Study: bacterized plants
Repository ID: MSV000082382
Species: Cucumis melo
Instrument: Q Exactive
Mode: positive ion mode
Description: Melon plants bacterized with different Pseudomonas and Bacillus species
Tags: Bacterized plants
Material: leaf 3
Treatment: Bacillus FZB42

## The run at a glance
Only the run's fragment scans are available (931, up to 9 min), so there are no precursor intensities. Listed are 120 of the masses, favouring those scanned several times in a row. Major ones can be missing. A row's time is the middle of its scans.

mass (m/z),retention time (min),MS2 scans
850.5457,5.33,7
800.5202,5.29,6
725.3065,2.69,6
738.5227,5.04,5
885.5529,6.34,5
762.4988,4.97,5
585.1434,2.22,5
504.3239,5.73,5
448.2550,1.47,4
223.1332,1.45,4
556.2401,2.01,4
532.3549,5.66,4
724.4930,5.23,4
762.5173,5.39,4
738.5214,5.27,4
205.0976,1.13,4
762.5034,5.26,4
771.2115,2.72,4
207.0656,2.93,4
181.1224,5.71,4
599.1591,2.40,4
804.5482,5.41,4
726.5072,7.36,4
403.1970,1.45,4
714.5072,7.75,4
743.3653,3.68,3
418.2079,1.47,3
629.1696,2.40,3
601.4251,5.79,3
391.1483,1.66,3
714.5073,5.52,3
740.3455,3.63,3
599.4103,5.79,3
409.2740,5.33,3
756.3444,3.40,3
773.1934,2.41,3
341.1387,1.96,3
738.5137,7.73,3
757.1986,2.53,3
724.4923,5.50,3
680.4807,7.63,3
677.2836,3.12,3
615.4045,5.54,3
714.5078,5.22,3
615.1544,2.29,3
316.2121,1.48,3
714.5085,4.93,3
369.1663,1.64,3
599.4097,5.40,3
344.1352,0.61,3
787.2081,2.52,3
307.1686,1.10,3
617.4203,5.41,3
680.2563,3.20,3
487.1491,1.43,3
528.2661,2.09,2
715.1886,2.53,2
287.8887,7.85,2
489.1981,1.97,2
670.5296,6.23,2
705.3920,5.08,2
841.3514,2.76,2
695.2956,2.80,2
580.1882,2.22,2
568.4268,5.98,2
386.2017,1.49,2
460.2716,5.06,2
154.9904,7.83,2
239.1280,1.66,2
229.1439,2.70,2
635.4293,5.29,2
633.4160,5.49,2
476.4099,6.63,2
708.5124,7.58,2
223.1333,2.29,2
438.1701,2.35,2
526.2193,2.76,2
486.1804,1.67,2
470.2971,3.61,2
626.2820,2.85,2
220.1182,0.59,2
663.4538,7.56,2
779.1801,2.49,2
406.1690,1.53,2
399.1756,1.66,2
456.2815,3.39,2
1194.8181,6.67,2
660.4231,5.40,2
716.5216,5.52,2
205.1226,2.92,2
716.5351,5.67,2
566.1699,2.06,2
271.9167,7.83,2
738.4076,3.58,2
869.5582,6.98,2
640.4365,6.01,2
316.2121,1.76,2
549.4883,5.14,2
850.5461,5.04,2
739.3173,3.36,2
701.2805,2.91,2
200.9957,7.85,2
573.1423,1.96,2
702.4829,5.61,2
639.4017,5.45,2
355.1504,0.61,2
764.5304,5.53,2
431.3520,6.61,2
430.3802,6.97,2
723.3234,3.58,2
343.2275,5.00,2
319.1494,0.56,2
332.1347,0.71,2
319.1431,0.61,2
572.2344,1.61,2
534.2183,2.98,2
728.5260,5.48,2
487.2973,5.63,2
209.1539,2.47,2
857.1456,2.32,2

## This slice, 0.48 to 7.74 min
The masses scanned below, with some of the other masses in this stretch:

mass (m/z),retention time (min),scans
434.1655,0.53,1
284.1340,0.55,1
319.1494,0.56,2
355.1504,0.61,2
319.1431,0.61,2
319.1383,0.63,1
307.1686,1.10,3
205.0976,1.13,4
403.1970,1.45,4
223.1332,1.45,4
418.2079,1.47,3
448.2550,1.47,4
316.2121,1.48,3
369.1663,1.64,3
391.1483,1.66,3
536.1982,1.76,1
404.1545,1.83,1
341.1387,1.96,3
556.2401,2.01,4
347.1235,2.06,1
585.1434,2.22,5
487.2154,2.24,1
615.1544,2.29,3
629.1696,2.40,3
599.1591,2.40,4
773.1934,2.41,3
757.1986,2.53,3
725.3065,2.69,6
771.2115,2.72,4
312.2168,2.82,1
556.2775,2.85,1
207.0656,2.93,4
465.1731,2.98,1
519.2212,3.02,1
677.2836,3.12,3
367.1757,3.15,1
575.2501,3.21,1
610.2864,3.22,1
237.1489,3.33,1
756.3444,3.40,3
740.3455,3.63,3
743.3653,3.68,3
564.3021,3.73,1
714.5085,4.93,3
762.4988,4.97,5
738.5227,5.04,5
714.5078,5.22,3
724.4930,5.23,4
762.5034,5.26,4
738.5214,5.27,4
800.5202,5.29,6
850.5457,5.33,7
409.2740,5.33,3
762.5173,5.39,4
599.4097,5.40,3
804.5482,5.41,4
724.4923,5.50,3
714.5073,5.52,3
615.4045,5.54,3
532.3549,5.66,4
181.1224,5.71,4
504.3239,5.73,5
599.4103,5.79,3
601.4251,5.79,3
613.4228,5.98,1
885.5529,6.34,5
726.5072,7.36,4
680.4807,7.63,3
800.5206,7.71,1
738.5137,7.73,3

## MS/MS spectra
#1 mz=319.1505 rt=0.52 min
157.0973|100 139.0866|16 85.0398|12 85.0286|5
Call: Tentative composition C13H23N2O7+.
Assigned peaks:
- m/z 157.0973 C7H13N2O2+
- m/z 139.0866 C7H11N2O+
- m/z 85.0398 C3H5N2O+
- m/z 85.0286 C4H5O2+

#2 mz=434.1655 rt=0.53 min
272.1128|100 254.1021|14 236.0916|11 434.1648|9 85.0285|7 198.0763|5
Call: Tentative composition C18H28NO11+.
Assigned peaks:
- m/z 434.1648 C18H28NO11+ (precursor)
- m/z 272.1128 C12H18NO6+
- m/z 254.1021 C12H16NO5+
- m/z 236.0916 C12H14NO4+
- m/z 198.0763 C9H12NO4+
- m/z 85.0285 C4H5O2+

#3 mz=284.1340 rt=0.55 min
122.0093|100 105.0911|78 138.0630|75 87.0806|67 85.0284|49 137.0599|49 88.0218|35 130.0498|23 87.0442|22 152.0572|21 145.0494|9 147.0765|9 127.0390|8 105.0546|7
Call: Tentative composition C13H19N2O5+. The selected precursor is its M+1 isotope peak.

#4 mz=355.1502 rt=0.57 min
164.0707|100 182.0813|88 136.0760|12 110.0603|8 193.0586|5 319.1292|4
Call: Formula candidates: C16H23N2O7+, score 0.58. The first would be C16H22N2O7 as [M+H]+. Assuming C16H23N2O7+: assigned ions: 319.1292 C16H19N2O5+, 182.0813 C9H12NO3+, 164.0707 C9H10NO2+, 136.0760 C8H10NO+, 110.0603 C6H8NO+.

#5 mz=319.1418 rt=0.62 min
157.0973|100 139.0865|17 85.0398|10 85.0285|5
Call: Small ions: 85.0398 C3H5N2O+. Formula candidates: C15H19N4O4+, score 0.10.

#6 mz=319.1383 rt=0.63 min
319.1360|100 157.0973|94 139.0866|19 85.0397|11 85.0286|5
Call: Small ions: 85.0397 C3H5N2O+, 85.0286 C4H5O2+.

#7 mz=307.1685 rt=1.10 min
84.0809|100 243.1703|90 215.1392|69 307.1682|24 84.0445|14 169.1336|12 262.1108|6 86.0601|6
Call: Formula candidates: C13H27N2O4S+, score 0.77. The first would be C13H26N2O4S as [M+H]+. Assuming C13H27N2O4S+: fragments: 262.1108 C11H20NO4S+, 243.1703 C12H23N2O3+, 215.1392 C10H19N2O3+, 169.1336 C9H17N2O+, 86.0601 C4H8NO+, 84.0809 C5H10N+, 84.0445 C4H6NO+.

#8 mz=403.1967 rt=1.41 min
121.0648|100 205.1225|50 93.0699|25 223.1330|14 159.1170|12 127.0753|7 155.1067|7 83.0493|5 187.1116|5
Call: C19H31O9+; most likely C19H30O9 as [M+H]+. No structure assigned.
Assigned peaks:
- m/z 223.1330 C13H19O3+
- m/z 205.1225 C13H17O2+
- m/z 187.1116 C13H15O+
- m/z 159.1170 C12H15+
- m/z 155.1067 C9H15O2+
- m/z 127.0753 C7H11O2+
- m/z 121.0648 C8H9O+
- m/z 93.0699 C7H9+
- m/z 83.0493 C5H7O+

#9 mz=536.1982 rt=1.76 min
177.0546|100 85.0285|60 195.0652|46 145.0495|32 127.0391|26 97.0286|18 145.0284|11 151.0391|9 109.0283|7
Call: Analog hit: Fructofuranosyl 6-O-(4-hydroxybenzoyl)-alpha-D-glucopyranoside | O=C(OCC1OC(OC2(CO)OC(CO)C(O)C2O)C(O)C(O)C1O)c1ccc(O)cc1 | [M+NH4]+ | delta +56.0262 | +C3H4O. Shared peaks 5, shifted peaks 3. Likely C22H30O14, observed as [M+NH4]+. The formula is firmer than the structure.
Assigned peaks:
- m/z 195.0652 C10H11O4+
- m/z 177.0546 C10H9O3+
- m/z 145.0495 C6H9O4+
- m/z 127.0391 C6H7O3+
- m/z 109.0283 C6H5O2+
- m/z 97.0286 C5H5O2+
- m/z 85.0285 C4H5O2+

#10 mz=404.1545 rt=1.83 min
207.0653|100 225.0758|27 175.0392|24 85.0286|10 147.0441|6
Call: C17H26NO10+; most likely C17H22O10 as [M+NH4]+. No structure assigned. Class: Organooxygen compounds.
Assigned peaks:
- m/z 225.0758 C11H13O5+
- m/z 207.0653 C11H11O4+
- m/z 175.0392 C10H7O3+
- m/z 147.0441 C9H7O2+
- m/z 85.0286 C4H5O2+
Possible structures for C17H22O10 [M+NH4]+ (probability):
- Sinapic acid O-glucoside, COc1cc(C=CC(=O)O)cc(OC)c1OC1OC(CO)C(O)C(O)C1O, p=0.44
- Sinapoylhexoside, COc1cc(C=CC(=O)OC2OC(CO)C(O)C(O)C2O)cc(OC)c1O, p=0.40
- none of these, p=0.16

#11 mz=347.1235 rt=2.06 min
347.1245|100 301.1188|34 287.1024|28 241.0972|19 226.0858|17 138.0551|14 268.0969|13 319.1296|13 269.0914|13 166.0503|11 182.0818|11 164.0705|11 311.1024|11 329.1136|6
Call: C17H19N2O6+; most likely C17H18N2O6 as [M+H]+. No structure assigned.
Assigned peaks:
- m/z 347.1245 C17H19N2O6+ (precursor)
- m/z 329.1136 C17H17N2O5+
- m/z 319.1296 C16H19N2O5+
- m/z 311.1024 C17H15N2O4+
- m/z 301.1188 C16H17N2O4+
- m/z 287.1024 C15H15N2O4+
- m/z 269.0914 C15H13N2O3+
- m/z 268.0969 C16H14NO3+
- m/z 241.0972 C14H13N2O2+
- m/z 226.0858 C14H12NO2+
- m/z 182.0818 C9H12NO3+
- m/z 166.0503 C8H8NO3+
- m/z 164.0705 C9H10NO2+
- m/z 138.0551 C7H8NO2+

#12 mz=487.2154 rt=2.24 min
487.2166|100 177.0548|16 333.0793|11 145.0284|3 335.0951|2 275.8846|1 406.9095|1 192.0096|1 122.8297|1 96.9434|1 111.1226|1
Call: C21H36NaO11+; most likely C21H36O11 as [M+Na]+. No structure assigned. Class: Fatty Acyls.
Assigned peaks:
- m/z 487.2166 C21H36NaO11+ (precursor)
- m/z 335.0951 C11H20NaO10+
- m/z 333.0793 C11H18NaO10+
- m/z 177.0548 C10H9O3+
- m/z 145.0284 C9H5O2+
Possible structures for C21H36O11 [M+Na]+ (probability):
- C=CC(C)(CCC=C(C)CO)OC1OC(COC2OCC(O)C(O)C2O)C(O)C(O)C1O, p=0.11
- C=CC(C)(CCC=C(C)CO)OC1OC(COC2OCC(O)(CO)C2O)C(O)C(O)C1O, p=0.06
- none of these, p=0.83

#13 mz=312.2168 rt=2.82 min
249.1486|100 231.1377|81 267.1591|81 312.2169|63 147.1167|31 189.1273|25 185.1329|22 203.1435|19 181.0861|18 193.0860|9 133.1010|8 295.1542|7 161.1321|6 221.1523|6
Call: Precursor ion composition C17H30NO4+; no structure assigned.
Assigned peaks:
- m/z 312.2169 C17H30NO4+ (precursor)
- m/z 267.1591 C15H23O4+
- m/z 249.1486 C15H21O3+
- m/z 231.1377 C15H19O2+
- m/z 203.1435 C14H19O+
- m/z 185.1329 C14H17+
- m/z 181.0861 C10H13O3+
- m/z 161.1321 C12H17+
- m/z 147.1167 C11H15+
- m/z 133.1010 C10H13+

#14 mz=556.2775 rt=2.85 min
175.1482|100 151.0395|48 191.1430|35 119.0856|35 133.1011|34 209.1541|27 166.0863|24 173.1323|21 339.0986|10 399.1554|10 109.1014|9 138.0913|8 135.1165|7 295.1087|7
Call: Ion formula C27H42NO11+; adduct and structure open. Class: Tannins.
Assigned peaks:
- m/z 209.1541 C13H21O2+
- m/z 191.1430 C13H19O+
- m/z 175.1482 C13H19+
- m/z 173.1323 C13H17+
- m/z 166.0863 C9H12NO2+
- m/z 151.0395 C8H7O3+
- m/z 135.1165 C10H15+
- m/z 133.1011 C10H13+
- m/z 119.0856 C9H11+
- m/z 109.1014 C8H13+

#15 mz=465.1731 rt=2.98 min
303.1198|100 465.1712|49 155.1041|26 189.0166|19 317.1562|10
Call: C21H30NaO10+; most likely C21H30O10 as [M+Na]+. No structure assigned.
Assigned peaks:
- m/z 465.1712 C21H30NaO10+ (precursor)
- m/z 317.1562 C13H26NaO7+
- m/z 303.1198 C15H20NaO5+
- m/z 189.0166 C8H6NaO4+
- m/z 155.1041 C7H16NaO2+

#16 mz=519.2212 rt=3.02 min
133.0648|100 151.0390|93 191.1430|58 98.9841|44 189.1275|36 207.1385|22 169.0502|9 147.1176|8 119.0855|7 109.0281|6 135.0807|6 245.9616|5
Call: Ion formula C27H35O10+; adduct and structure open.
Assigned peaks:
- m/z 207.1385 C13H19O2+
- m/z 191.1430 C13H19O+
- m/z 189.1275 C13H17O+
- m/z 169.0502 C8H9O4+
- m/z 151.0390 C8H7O3+
- m/z 147.1176 C11H15+
- m/z 135.0807 C9H11O+
- m/z 133.0648 C9H9O+
- m/z 119.0855 C9H11+
- m/z 109.0281 C6H5O2+

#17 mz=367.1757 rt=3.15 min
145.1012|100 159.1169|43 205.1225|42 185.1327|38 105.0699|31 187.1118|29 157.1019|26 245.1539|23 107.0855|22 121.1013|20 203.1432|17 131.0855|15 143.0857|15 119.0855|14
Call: Ion formula C19H27O7+; adduct and structure open.
Assigned peaks:
- m/z 245.1539 C16H21O2+
- m/z 205.1225 C13H17O2+
- m/z 203.1432 C14H19O+
- m/z 187.1118 C13H15O+
- m/z 185.1327 C14H17+
- m/z 159.1169 C12H15+
- m/z 157.1019 C12H13+
- m/z 145.1012 C11H13+
- m/z 143.0857 C11H11+
- m/z 131.0855 C10H11+
- m/z 121.1013 C9H13+
- m/z 119.0855 C9H11+
- m/z 107.0855 C8H11+
- m/z 105.0699 C8H9+

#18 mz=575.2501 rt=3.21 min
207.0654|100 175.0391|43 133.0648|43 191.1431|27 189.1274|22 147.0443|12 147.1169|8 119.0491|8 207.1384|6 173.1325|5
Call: Ion formula C30H39O11+; adduct and structure open.
Assigned peaks:
- m/z 207.1384 C13H19O2+
- m/z 207.0654 C11H11O4+
- m/z 191.1431 C13H19O+
- m/z 189.1274 C13H17O+
- m/z 175.0391 C10H7O3+
- m/z 173.1325 C13H17+
- m/z 147.1169 C11H15+
- m/z 147.0443 C9H7O2+
- m/z 133.0648 C9H9O+
- m/z 119.0491 C8H7O+

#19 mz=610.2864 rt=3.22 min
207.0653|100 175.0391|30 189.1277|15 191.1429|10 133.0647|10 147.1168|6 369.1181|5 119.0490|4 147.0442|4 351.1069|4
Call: C30H44NO12+; most likely C30H40O12 as [M+NH4]+. No structure assigned.
Assigned peaks:
- m/z 369.1181 C17H21O9+
- m/z 351.1069 C17H19O8+
- m/z 207.0653 C11H11O4+
- m/z 191.1429 C13H19O+
- m/z 189.1277 C13H17O+
- m/z 175.0391 C10H7O3+
- m/z 147.1168 C11H15+
- m/z 147.0442 C9H7O2+
- m/z 133.0647 C9H9O+
- m/z 119.0490 C8H7O+

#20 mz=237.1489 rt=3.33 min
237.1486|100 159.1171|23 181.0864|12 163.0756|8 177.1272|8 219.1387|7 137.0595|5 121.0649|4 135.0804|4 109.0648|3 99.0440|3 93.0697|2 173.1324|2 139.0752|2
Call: Ion formula C14H21O3+; adduct and structure open.
Assigned peaks:
- m/z 237.1486 C14H21O3+ (precursor)
- m/z 219.1387 C14H19O2+
- m/z 181.0864 C10H13O3+
- m/z 177.1272 C12H17O+
- m/z 173.1324 C13H17+
- m/z 163.0756 C10H11O2+
- m/z 159.1171 C12H15+
- m/z 139.0752 C8H11O2+
- m/z 137.0595 C8H9O2+
- m/z 135.0804 C9H11O+
- m/z 121.0649 C8H9O+
- m/z 109.0648 C7H9O+
- m/z 99.0440 C5H7O2+
- m/z 93.0697 C7H9+

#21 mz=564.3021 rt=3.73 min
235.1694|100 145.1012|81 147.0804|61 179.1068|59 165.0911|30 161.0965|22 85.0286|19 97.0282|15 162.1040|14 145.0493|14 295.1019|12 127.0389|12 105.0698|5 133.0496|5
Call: C26H46NO12+; most likely C26H42O12 as [M+NH4]+. No structure assigned.
Assigned peaks:
- m/z 295.1019 C11H19O9+
- m/z 235.1694 C15H23O2+
- m/z 179.1068 C11H15O2+
- m/z 165.0911 C10H13O2+
- m/z 162.1040 C11H14O+•
- m/z 161.0965 C11H13O+
- m/z 147.0804 C10H11O+
- m/z 145.1012 C11H13+
- m/z 145.0493 C6H9O4+
- m/z 133.0496 C5H9O4+
- m/z 127.0389 C6H7O3+
- m/z 105.0698 C8H9+
- m/z 97.0282 C5H5O2+
- m/z 85.0286 C4H5O2+

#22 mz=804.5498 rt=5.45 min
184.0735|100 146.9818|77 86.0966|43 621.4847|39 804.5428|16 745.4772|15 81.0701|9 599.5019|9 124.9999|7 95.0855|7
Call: [M+H]+ of PC 38:7, C46H78NO8P.
Assigned peaks:
- m/z 745.4772 C43H70O8P+
- m/z 599.5019 C39H67O4+
- m/z 184.0735 C5H15NO4P+
- m/z 124.9999 C2H6O4P+
- m/z 95.0855 C7H11+
- m/z 86.0966 C5H12N+
- m/z 81.0701 C6H9+

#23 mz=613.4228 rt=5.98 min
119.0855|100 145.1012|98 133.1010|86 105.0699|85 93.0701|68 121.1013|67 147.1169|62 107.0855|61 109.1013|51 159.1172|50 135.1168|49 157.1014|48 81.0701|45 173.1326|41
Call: Tentative composition C41H57O4+.
Assigned peaks:
- m/z 173.1326 C13H17+
- m/z 159.1172 C12H15+
- m/z 157.1014 C12H13+
- m/z 147.1169 C11H15+
- m/z 145.1012 C11H13+
- m/z 135.1168 C10H15+
- m/z 133.1010 C10H13+
- m/z 121.1013 C9H13+
- m/z 119.0855 C9H11+
- m/z 109.1013 C8H13+
- m/z 107.0855 C8H11+
- m/z 105.0699 C8H9+
- m/z 93.0701 C7H9+
- m/z 81.0701 C6H9+

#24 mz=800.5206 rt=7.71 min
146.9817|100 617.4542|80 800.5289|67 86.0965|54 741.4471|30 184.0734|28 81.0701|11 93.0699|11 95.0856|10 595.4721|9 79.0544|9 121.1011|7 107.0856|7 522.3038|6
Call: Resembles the [M+Na]+ spectrum of PC 36:4 (m/z 804.5514); the precursor differs by -H4. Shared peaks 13, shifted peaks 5. Formula C44H76NO8P, [M+Na]+. The link is tentative.
Assigned peaks:
- m/z 800.5289 C44H76NNaO8P+ (precursor)
- m/z 741.4471 C41H67NaO8P+
- m/z 146.9817 C2H5NaO4P+
- m/z 121.1011 C9H13+
- m/z 107.0856 C8H11+
- m/z 95.0856 C7H11+
- m/z 93.0699 C7H9+
- m/z 86.0965 C5H12N+
- m/z 81.0701 C6H9+
- m/z 79.0544 C6H7+

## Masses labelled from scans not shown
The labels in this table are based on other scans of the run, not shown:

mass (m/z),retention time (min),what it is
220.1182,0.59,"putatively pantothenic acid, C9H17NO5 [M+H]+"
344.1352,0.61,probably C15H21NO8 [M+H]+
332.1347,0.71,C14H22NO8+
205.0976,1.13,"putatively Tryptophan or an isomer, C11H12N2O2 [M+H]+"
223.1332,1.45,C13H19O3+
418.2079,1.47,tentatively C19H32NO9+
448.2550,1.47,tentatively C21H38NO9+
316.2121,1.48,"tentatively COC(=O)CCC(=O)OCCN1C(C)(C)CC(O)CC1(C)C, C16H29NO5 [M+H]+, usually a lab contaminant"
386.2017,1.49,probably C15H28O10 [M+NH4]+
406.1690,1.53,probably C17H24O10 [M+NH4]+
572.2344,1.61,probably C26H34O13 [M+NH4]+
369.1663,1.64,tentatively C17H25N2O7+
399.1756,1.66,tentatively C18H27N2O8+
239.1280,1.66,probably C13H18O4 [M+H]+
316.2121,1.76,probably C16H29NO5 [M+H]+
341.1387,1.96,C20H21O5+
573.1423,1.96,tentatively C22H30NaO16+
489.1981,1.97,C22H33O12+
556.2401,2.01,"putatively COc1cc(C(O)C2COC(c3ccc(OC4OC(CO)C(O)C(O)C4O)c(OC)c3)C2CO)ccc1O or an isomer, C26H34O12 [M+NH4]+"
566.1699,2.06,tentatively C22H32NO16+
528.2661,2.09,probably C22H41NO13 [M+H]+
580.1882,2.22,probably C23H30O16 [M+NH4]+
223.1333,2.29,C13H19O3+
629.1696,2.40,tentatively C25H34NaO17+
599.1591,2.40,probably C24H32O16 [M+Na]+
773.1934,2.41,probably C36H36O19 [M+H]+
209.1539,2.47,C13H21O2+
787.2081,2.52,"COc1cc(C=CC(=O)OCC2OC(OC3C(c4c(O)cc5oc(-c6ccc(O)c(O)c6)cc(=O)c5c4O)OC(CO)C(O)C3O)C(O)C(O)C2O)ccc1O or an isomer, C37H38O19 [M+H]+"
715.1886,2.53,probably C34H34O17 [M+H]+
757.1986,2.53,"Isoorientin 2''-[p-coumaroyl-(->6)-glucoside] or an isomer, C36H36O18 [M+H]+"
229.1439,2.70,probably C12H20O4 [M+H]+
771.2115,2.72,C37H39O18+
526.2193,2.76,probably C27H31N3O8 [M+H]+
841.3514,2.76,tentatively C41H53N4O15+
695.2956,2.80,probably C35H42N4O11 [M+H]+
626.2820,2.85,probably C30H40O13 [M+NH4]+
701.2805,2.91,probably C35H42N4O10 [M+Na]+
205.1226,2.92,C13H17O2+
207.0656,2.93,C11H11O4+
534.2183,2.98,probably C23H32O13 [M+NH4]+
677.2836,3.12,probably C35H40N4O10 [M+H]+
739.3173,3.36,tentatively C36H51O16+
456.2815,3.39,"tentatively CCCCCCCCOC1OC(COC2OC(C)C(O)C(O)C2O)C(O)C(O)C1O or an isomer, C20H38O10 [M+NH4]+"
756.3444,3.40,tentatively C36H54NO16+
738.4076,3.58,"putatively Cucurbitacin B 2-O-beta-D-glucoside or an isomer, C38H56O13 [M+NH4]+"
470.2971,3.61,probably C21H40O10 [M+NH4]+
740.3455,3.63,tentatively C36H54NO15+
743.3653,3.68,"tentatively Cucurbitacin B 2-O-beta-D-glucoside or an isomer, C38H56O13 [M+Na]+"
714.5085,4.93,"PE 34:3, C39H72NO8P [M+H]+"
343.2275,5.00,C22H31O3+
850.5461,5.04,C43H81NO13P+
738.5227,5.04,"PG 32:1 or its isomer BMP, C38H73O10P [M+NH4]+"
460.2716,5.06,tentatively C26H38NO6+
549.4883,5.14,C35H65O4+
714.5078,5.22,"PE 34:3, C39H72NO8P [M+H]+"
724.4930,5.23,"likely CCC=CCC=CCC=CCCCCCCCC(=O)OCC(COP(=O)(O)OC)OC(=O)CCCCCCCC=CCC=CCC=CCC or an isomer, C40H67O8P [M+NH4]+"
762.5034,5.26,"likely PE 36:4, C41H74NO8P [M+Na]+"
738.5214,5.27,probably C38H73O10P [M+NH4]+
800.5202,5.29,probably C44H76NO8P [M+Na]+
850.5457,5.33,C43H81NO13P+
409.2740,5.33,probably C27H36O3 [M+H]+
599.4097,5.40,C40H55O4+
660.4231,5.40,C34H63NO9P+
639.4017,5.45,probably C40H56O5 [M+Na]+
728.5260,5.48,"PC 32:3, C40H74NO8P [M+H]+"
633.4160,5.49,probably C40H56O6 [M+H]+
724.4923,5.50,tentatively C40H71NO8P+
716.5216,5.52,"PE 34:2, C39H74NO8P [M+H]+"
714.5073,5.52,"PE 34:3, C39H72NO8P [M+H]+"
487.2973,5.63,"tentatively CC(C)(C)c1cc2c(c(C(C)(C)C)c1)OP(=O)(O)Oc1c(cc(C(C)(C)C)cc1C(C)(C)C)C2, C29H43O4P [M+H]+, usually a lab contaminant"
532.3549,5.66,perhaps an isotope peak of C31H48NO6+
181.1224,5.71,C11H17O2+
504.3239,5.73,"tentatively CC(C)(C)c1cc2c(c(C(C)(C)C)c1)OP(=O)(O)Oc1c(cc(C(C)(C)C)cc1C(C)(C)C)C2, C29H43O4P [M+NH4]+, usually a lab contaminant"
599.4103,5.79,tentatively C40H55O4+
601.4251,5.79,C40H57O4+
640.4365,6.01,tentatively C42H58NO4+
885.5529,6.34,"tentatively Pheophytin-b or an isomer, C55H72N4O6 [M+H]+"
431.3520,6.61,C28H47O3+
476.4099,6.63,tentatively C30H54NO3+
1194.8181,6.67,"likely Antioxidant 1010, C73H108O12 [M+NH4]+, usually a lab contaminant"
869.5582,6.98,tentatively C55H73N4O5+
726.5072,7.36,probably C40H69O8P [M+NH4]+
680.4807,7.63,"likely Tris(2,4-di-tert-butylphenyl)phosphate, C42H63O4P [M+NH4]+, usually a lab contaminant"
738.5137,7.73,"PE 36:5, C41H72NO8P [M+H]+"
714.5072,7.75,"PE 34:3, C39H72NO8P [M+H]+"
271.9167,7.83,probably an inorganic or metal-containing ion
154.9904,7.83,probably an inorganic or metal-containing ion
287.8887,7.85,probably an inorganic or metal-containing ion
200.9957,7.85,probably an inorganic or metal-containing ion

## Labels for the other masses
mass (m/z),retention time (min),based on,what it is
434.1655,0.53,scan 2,tentatively C18H28NO11+
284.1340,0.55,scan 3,perhaps an isotope peak of C13H19N2O5+
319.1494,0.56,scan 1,tentatively C13H23N2O7+
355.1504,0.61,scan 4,not assigned
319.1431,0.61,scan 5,not assigned
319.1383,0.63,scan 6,not assigned
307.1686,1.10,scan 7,not assigned
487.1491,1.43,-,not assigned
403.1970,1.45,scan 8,probably C19H30O9 [M+H]+
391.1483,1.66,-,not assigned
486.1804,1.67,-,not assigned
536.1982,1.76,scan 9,probably C22H30O14 [M+NH4]+
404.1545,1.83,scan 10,probably C17H22O10 [M+NH4]+
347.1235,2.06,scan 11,probably C17H18N2O6 [M+H]+
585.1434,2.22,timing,probably [M+Na]+ of the molecule that gives 580.1882 (C23H30O16)
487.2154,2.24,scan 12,probably C21H36O11 [M+Na]+
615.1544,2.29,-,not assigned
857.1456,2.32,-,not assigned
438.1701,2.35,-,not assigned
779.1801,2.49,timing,probably [M+Na]+ of the molecule that gives 757.1986 (C36H36O18)
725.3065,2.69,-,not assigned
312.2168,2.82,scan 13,C17H30NO4+
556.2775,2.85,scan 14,C27H42NO11+
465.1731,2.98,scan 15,probably C21H30O10 [M+Na]+
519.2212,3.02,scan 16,C27H35O10+
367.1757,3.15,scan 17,C19H27O7+
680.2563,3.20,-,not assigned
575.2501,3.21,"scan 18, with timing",probably [M+H-H2O]+ of the molecule that gives 610.2864 (C30H40O12)
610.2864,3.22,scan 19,probably C30H40O12 [M+NH4]+
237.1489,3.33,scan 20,C14H21O3+
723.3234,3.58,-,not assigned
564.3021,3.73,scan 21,probably C26H42O12 [M+NH4]+
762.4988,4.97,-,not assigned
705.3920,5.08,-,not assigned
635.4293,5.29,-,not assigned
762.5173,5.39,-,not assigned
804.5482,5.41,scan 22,"PC 38:7, C46H78NO8P [M+H]+"
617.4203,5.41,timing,probably [M+H]+ of the molecule that gives 639.4017 (C40H56O5)
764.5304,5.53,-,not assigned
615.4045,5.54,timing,probably [M+H-H2O]+ of the molecule that gives 633.4160 (C40H56O6)
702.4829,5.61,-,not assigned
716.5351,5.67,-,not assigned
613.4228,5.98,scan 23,tentatively C41H57O4+
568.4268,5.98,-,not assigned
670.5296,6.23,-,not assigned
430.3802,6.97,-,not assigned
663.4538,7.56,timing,"probably [M+H]+ of the molecule that gives 680.4807 (likely Tris(2,4-di-tert-butylphenyl)phosphate), usually a lab contaminant"
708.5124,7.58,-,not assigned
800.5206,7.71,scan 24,probably C44H76NO8P [M+Na]+

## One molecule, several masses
- At 2.22 min, 2 masses probably come from one molecule, C23H30O16: 580.1882 [M+NH4]+ and 585.1434 [M+Na]+.
- At 2.53 min, 2 masses probably come from one molecule, Isoorientin 2''-[p-coumaroyl-(->6)-glucoside] or an isomer (C36H36O18): 757.1986 [M+H]+ and 779.1801 [M+Na]+.
- At 3.22 min, 2 masses probably come from one molecule, C30H40O12: 610.2864 [M+NH4]+ and 575.2501 [M+H-H2O]+.
- At 5.45 min, 2 masses probably come from one molecule, C40H56O5: 639.4017 [M+Na]+ and 617.4203 [M+H]+.
- At 5.49 min, 2 masses probably come from one molecule, C40H56O6: 633.4160 [M+H]+ and 615.4045 [M+H-H2O]+.
- At 7.63 min, 2 masses probably come from one molecule, likely Tris(2,4-di-tert-butylphenyl)phosphate (C42H63O4P), usually a lab contaminant: 680.4807 [M+NH4]+ and 663.4538 [M+H]+.